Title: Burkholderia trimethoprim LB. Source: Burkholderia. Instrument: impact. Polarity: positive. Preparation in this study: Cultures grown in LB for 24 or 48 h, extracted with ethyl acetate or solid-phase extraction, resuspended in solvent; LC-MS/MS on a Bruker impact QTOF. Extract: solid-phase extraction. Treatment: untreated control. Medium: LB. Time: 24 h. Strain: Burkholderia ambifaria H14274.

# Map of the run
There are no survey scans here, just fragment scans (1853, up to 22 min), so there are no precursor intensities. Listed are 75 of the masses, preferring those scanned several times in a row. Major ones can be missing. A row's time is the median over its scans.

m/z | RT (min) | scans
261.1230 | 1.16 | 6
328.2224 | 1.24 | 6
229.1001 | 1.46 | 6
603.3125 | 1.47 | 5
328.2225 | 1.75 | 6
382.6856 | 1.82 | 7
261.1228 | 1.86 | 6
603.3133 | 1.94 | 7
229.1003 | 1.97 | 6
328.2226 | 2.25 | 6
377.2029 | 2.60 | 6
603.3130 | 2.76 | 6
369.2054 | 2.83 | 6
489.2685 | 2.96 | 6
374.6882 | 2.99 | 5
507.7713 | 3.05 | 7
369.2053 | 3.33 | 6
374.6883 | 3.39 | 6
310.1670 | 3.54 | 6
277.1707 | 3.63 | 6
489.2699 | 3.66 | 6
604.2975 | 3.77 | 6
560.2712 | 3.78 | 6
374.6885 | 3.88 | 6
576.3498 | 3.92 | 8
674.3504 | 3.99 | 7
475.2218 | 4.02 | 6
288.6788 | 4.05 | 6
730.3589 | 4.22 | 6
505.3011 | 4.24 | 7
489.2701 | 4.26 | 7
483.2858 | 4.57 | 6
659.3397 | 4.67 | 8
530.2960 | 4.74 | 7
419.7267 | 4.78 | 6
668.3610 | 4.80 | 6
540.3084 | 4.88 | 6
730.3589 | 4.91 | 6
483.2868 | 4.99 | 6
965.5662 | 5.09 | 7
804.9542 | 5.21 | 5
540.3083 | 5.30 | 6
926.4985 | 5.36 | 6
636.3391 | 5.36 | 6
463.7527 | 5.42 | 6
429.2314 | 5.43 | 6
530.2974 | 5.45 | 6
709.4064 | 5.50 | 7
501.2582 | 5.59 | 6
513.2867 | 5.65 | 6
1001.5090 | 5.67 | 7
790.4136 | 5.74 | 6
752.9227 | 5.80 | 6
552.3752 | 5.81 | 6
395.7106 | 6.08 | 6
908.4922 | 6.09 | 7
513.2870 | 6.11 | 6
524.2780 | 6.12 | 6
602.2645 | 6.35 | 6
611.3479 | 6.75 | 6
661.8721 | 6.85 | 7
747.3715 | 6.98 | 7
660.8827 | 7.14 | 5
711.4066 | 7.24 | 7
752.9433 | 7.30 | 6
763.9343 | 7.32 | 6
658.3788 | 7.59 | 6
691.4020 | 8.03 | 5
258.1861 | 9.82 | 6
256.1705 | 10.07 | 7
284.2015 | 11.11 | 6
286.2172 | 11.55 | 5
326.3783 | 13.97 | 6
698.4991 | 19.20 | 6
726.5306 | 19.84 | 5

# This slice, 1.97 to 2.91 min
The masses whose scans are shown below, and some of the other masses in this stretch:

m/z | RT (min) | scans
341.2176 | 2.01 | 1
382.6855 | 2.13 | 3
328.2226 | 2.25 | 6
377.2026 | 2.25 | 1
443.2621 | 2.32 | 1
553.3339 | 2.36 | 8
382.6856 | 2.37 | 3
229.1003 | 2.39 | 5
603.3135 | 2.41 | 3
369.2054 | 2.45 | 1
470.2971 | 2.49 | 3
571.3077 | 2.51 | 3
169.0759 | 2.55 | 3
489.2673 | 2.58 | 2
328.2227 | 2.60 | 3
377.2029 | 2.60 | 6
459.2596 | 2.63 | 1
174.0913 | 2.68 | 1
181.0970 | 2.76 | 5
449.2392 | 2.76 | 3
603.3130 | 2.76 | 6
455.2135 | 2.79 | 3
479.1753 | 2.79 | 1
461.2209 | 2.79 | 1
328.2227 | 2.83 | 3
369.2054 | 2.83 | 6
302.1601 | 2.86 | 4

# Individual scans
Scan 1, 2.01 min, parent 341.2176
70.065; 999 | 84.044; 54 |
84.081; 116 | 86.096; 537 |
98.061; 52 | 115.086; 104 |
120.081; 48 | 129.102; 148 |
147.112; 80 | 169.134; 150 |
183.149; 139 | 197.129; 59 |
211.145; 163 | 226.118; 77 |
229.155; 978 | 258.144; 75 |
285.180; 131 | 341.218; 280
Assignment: Likely formula C16H28N4O4 ([M+H]+, ion C16H29N4O4+).
Annotated peaks: 341.218 C16H29N4O4+ precursor; 285.180 C14H25N2O4+; 258.144 C11H20N3O4+; 229.155 C11H21N2O3+; 226.118 C10H16N3O3+; 211.145 C11H19N2O2+; 197.129 C10H17N2O2+; 169.134 C9H17N2O+; 147.112 C6H15N2O2+; 129.102 C6H13N2O+; 120.081 C8H10N+; 115.086 C5H11N2O+; 98.061 C5H8NO+; 86.096 C5H12N+; 84.081 C5H10N+; 84.044 C4H6NO+; 70.065 C4H8N+

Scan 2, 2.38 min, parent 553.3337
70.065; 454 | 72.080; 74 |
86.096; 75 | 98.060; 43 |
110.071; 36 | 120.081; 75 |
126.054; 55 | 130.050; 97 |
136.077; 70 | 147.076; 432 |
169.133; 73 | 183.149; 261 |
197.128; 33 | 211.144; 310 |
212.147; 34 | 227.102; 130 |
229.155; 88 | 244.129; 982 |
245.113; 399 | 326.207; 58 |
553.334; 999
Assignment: [M+H]+ of C26H44N6O7; a weak lead is CC(C)CC(N)C(=O)N1CCCC1C(=O)NC(C(=O)N1CCCC1C(=O)NC(CCC(N)=O)C(=O)O)C(C)C or something close to it.
Annotated peaks: 553.334 C26H45N6O7+ precursor; 326.207 C16H28N3O4+; 244.129 C10H18N3O4+; 229.155 C11H21N2O3+; 227.102 C10H15N2O4+; 211.144 C11H19N2O2+; 169.133 C9H17N2O+; 147.076 C5H11N2O3+; 136.077 C8H10NO+; 130.050 C5H8NO3+; 126.054 C6H8NO2+; 120.081 C8H10N+; 98.060 C5H8NO+; 86.096 C5H12N+; 72.080 C4H10N+; 70.065 C4H8N+

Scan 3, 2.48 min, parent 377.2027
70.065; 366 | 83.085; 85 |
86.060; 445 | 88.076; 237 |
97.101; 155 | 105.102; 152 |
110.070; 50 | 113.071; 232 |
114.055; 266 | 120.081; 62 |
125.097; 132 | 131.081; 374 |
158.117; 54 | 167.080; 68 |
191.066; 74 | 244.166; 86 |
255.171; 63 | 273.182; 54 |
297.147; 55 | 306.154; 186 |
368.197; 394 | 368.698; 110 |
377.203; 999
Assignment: Low-mass fragments fit 131.081 C5H11N2O2+, 125.097 C8H13O+, 120.081 C8H10N+, 114.055 C5H8NO2+, 113.071 C5H9N2O+, 105.102 C4H13N2O+, 97.101 C7H13+, 88.076 C4H10NO+, 86.060 C4H8NO+, 83.085 C6H11+, 70.065 C4H8N+. Commonly read as 70.065 (proline immonium), though other structures fit. No confident formula. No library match.

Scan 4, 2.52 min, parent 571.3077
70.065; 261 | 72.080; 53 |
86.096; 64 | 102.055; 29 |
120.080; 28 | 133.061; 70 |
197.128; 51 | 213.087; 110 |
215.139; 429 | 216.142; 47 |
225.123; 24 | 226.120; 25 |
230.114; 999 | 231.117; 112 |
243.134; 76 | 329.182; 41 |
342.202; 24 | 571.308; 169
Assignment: Low-mass fragments fit 86.096 C5H12N+, 72.080 C4H10N+, 70.065 C4H8N+. Commonly read as 70.065 (proline immonium), though other structures fit. No confident formula. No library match.

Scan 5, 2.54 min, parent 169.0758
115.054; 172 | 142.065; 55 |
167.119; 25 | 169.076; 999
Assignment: Tentatively Norharman, c1ccc2c(c1)[nH]c1cnccc12 (C11H8N2, [M+H]+). Likely class: Indoles and derivatives.
Annotated peaks: 169.076 C11H9N2+ precursor; 142.065 C10H8N+; 115.054 C9H7+
Ranked candidates for C11H8N2 [M+H]+: 0.55 Norharman, c1ccc2c(c1)[nH]c1cnccc12; 0.04 5-Carboline, c1ccc2c(c1)[nH]c1ccncc12; 0.41 other

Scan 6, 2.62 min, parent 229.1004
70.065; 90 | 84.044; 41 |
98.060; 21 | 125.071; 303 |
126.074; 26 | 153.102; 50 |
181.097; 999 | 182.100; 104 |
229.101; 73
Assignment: [M+H]+ of C10H16N2O2S; a weak lead is cyclo(methionylpropyl), CSCCC1NC(=O)C2CCCN2C1=O or something close to it.
Annotated peaks: 229.101 C10H17N2O2S+ precursor; 181.097 C9H13N2O2+; 153.102 C8H13N2O+; 125.071 C6H9N2O+; 84.044 C4H6NO+; 70.065 C4H8N+

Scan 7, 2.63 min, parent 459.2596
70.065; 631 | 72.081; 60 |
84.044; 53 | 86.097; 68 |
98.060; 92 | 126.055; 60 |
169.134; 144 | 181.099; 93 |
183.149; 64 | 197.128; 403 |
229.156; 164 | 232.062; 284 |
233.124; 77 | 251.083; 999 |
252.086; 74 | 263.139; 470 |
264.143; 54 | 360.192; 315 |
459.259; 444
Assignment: Low-mass fragments fit 86.097 C5H12N+, 72.081 C4H10N+, 70.065 C4H8N+. Commonly read as 70.065 (proline immonium), though other structures fit. No confident formula. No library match. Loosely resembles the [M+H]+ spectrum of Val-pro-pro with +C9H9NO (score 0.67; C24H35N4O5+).

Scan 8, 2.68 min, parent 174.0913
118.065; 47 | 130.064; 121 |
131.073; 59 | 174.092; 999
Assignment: Likely formula C11H11NO ([M+H]+, ion C11H12NO+).
Annotated peaks: 174.092 C11H12NO+ precursor; 131.073 C9H9N+•; 130.064 C9H8N+; 118.065 C8H8N+

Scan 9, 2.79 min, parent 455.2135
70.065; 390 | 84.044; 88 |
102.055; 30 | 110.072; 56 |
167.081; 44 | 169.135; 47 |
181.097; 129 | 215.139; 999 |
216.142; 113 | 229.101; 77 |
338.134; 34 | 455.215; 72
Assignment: Likely formula C20H30N4O8 ([M+H]+, ion C20H31N4O8+).
Annotated peaks: 455.215 C20H31N4O8+ precursor; 229.101 C18H13+; 215.139 C10H19N2O3+; 181.097 C9H13N2O2+; 167.081 C8H11N2O2+; 110.072 C5H8N3+; 84.044 C4H6NO+; 70.065 C4H8N+
Ranked candidates for C20H30N4O8 [M+H]+: 0.20 CC(C)C(NC(=O)C1CCCN1C(=O)C(CCC(=O)O)NC(=O)C1CCC(=O)N1)C(=O)O (in silico); 0.80 other

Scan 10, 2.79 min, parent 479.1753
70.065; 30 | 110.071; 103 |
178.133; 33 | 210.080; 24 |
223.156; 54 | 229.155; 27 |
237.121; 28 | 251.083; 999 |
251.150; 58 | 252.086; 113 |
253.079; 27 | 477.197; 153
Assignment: Tentative composition C20H32N4NaO4S2+.
Annotated peaks: 223.156 C11H19N4O+; 110.071 C5H8N3+

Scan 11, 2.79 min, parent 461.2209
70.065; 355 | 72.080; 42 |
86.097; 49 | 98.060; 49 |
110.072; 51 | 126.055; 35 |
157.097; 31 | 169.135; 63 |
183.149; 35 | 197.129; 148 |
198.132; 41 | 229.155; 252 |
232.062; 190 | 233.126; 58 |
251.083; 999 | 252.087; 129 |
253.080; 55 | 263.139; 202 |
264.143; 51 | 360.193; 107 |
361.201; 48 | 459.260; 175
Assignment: Low-mass fragments fit 169.135 C9H17N2O+, 70.065 C4H8N+. Commonly read as 70.065 (proline immonium), though other structures fit. No confident formula. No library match.

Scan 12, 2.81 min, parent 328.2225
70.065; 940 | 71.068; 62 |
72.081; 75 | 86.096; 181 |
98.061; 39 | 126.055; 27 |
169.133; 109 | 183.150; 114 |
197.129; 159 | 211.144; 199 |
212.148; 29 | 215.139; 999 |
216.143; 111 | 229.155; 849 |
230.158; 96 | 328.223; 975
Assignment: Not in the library, but it fragments like diprotin A (CCC(C)C(N)C(=O)N1CCCC1C(=O)NC(C(=O)O)C(C)CC) offset by -14.0157 = -CH2. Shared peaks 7, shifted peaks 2. Formula C16H29N3O4, [M+H]+. Suggests one CH2 fewer (demethylated form or lower homolog). Treat the relationship as a lead only.
Annotated peaks: 328.223 C16H30N3O4+ precursor; 229.155 C11H21N2O3+; 215.139 C10H19N2O3+; 211.144 C11H19N2O2+; 197.129 C10H17N2O2+; 169.133 C9H17N2O+; 126.055 C6H8NO2+; 98.061 C5H8NO+; 86.096 C5H12N+; 72.081 C4H10N+; 70.065 C4H8N+

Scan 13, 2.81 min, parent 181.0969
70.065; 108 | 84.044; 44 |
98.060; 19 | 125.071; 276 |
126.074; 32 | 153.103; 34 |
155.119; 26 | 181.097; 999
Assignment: Ion formula C9H13N2O2+; adduct and structure open.
Annotated peaks: 181.097 C9H13N2O2+ precursor; 153.103 C8H13N2O+; 125.071 C6H9N2O+; 98.060 C5H8NO+; 84.044 C4H6NO+; 70.065 C4H8N+

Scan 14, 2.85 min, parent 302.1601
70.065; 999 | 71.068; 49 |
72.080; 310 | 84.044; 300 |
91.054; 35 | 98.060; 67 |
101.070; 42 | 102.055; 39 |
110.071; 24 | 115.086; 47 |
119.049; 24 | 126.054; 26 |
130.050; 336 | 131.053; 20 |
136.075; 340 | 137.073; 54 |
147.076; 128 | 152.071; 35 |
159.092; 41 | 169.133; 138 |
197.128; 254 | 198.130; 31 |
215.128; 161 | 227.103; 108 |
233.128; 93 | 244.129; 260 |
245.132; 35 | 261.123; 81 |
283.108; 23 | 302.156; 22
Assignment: Low-mass fragments fit 130.050 C5H8NO3+, 84.044 C4H6NO+, 72.080 C4H10N+, 70.065 C4H8N+. Commonly read as 84.044 (glutamate or glutamine fragment), 70.065 (proline immonium), though other structures fit. No confident formula. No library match.

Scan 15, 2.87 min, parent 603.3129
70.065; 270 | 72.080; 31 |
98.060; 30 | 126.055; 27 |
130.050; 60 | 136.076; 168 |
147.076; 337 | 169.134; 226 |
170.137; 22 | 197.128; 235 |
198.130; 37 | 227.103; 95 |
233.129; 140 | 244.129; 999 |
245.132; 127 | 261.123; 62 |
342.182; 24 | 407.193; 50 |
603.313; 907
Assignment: [M+H]+ of C29H42N6O8; probably CC(C)C(N)C(=O)N1CCCC1C(=O)NC(Cc1ccc(O)cc1)C(=O)N1CCCC1C(=O)NC(CCC(N)=O)C(=O)O or a near isomer. Likely class: Polypeptides.
Annotated peaks: 603.313 C29H43N6O8+ precursor; 407.193 C19H27N4O6+; 261.123 C14H17N2O3+; 244.129 C10H18N3O4+; 233.129 C13H17N2O2+; 197.128 C10H17N2O2+; 169.134 C9H17N2O+; 147.076 C5H11N2O3+; 136.076 C8H10NO+; 130.050 C5H8NO3+; 70.065 C4H8N+

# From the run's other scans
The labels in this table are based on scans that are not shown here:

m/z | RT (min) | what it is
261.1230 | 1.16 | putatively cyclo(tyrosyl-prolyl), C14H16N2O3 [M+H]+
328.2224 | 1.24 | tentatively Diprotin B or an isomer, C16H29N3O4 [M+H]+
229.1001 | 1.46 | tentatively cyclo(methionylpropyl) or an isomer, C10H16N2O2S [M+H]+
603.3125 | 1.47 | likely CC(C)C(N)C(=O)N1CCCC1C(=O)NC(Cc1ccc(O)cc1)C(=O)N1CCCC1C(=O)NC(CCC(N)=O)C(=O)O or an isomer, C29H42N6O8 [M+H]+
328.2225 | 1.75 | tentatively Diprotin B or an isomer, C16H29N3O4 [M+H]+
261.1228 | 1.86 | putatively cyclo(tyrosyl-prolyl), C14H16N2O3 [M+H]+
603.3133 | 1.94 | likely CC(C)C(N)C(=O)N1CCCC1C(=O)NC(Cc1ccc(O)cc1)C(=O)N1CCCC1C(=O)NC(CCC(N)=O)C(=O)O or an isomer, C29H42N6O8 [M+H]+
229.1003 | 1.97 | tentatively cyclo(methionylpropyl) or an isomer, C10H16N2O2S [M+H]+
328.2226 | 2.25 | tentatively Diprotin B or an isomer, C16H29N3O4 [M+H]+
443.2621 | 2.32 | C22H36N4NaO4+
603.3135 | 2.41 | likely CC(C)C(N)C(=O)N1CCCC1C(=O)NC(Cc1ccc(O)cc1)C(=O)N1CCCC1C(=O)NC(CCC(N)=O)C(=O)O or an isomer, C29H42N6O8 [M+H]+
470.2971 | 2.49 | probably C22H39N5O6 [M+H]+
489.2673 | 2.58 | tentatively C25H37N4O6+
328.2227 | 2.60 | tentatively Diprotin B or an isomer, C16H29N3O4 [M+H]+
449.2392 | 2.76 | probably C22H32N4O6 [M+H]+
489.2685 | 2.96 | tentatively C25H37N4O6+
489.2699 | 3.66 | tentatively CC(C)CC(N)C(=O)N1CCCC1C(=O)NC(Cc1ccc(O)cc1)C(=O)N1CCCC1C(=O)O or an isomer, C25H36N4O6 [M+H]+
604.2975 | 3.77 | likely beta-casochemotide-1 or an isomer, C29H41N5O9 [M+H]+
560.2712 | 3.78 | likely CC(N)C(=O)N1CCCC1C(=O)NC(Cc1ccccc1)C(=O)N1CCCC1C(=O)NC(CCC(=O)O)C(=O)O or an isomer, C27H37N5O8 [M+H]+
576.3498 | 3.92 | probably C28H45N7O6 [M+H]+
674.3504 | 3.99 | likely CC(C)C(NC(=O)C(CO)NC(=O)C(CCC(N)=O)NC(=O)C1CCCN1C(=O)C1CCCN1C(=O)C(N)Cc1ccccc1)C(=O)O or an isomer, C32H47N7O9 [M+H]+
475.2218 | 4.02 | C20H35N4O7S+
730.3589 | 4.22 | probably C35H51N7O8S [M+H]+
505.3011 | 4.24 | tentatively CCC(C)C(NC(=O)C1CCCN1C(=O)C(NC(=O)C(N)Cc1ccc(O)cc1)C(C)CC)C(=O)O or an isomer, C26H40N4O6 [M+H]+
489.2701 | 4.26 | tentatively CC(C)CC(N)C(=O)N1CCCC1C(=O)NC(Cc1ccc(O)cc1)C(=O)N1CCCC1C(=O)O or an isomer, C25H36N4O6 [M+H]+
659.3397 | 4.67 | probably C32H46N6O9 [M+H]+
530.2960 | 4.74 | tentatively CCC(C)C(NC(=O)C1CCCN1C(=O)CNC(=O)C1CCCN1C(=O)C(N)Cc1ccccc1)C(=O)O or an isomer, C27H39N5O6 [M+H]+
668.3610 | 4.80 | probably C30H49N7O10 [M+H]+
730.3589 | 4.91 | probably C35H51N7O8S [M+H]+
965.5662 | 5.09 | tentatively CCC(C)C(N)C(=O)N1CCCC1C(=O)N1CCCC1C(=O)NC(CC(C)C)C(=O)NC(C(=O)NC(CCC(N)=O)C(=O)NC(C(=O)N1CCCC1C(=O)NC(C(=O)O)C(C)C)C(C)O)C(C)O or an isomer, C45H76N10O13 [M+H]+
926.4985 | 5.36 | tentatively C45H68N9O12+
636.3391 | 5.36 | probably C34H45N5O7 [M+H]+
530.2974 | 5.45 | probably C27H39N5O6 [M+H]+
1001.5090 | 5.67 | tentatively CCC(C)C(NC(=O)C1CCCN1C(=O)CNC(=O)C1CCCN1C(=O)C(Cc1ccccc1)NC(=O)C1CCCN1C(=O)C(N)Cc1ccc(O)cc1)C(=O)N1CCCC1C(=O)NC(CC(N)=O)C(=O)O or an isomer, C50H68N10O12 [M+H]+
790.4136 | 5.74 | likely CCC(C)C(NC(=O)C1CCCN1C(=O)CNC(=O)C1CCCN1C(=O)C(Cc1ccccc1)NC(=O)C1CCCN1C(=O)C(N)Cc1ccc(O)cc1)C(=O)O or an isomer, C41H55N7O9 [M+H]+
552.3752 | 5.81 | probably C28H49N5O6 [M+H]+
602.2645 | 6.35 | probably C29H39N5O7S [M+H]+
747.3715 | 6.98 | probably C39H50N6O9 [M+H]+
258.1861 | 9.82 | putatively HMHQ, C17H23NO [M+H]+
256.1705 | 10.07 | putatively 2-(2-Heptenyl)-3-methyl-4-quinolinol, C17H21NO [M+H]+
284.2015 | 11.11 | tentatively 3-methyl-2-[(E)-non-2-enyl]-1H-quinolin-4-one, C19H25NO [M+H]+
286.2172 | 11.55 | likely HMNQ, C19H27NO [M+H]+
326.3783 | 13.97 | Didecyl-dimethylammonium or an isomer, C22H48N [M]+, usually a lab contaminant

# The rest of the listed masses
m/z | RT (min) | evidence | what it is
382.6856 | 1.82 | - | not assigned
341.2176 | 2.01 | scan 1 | probably C16H28N4O4 [M+H]+
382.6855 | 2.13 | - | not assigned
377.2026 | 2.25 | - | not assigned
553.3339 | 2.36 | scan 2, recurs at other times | tentatively CC(C)CC(N)C(=O)N1CCCC1C(=O)NC(C(=O)N1CCCC1C(=O)NC(CCC(N)=O)C(=O)O)C(C)C or an isomer, C26H44N6O7 [M+H]+ (perhaps background, or a peak's tail)
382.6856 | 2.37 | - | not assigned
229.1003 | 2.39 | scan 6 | tentatively cyclo(methionylpropyl) or an isomer, C10H16N2O2S [M+H]+
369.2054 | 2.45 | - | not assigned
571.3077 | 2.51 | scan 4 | not assigned
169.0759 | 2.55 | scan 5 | tentatively Norharman, C11H8N2 [M+H]+
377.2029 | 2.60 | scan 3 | not assigned
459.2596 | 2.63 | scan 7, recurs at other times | not assigned (perhaps background, or a peak's tail)
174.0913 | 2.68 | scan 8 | probably C11H11NO [M+H]+
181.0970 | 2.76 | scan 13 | C9H13N2O2+
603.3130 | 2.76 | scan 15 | likely CC(C)C(N)C(=O)N1CCCC1C(=O)NC(Cc1ccc(O)cc1)C(=O)N1CCCC1C(=O)NC(CCC(N)=O)C(=O)O or an isomer, C29H42N6O8 [M+H]+
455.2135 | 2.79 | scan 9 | probably C20H30N4O8 [M+H]+
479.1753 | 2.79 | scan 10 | tentatively C20H32N4NaO4S2+
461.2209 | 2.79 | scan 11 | not assigned
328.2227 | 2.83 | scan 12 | probably C16H29N3O4 [M+H]+
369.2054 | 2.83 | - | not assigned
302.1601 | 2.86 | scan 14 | not assigned
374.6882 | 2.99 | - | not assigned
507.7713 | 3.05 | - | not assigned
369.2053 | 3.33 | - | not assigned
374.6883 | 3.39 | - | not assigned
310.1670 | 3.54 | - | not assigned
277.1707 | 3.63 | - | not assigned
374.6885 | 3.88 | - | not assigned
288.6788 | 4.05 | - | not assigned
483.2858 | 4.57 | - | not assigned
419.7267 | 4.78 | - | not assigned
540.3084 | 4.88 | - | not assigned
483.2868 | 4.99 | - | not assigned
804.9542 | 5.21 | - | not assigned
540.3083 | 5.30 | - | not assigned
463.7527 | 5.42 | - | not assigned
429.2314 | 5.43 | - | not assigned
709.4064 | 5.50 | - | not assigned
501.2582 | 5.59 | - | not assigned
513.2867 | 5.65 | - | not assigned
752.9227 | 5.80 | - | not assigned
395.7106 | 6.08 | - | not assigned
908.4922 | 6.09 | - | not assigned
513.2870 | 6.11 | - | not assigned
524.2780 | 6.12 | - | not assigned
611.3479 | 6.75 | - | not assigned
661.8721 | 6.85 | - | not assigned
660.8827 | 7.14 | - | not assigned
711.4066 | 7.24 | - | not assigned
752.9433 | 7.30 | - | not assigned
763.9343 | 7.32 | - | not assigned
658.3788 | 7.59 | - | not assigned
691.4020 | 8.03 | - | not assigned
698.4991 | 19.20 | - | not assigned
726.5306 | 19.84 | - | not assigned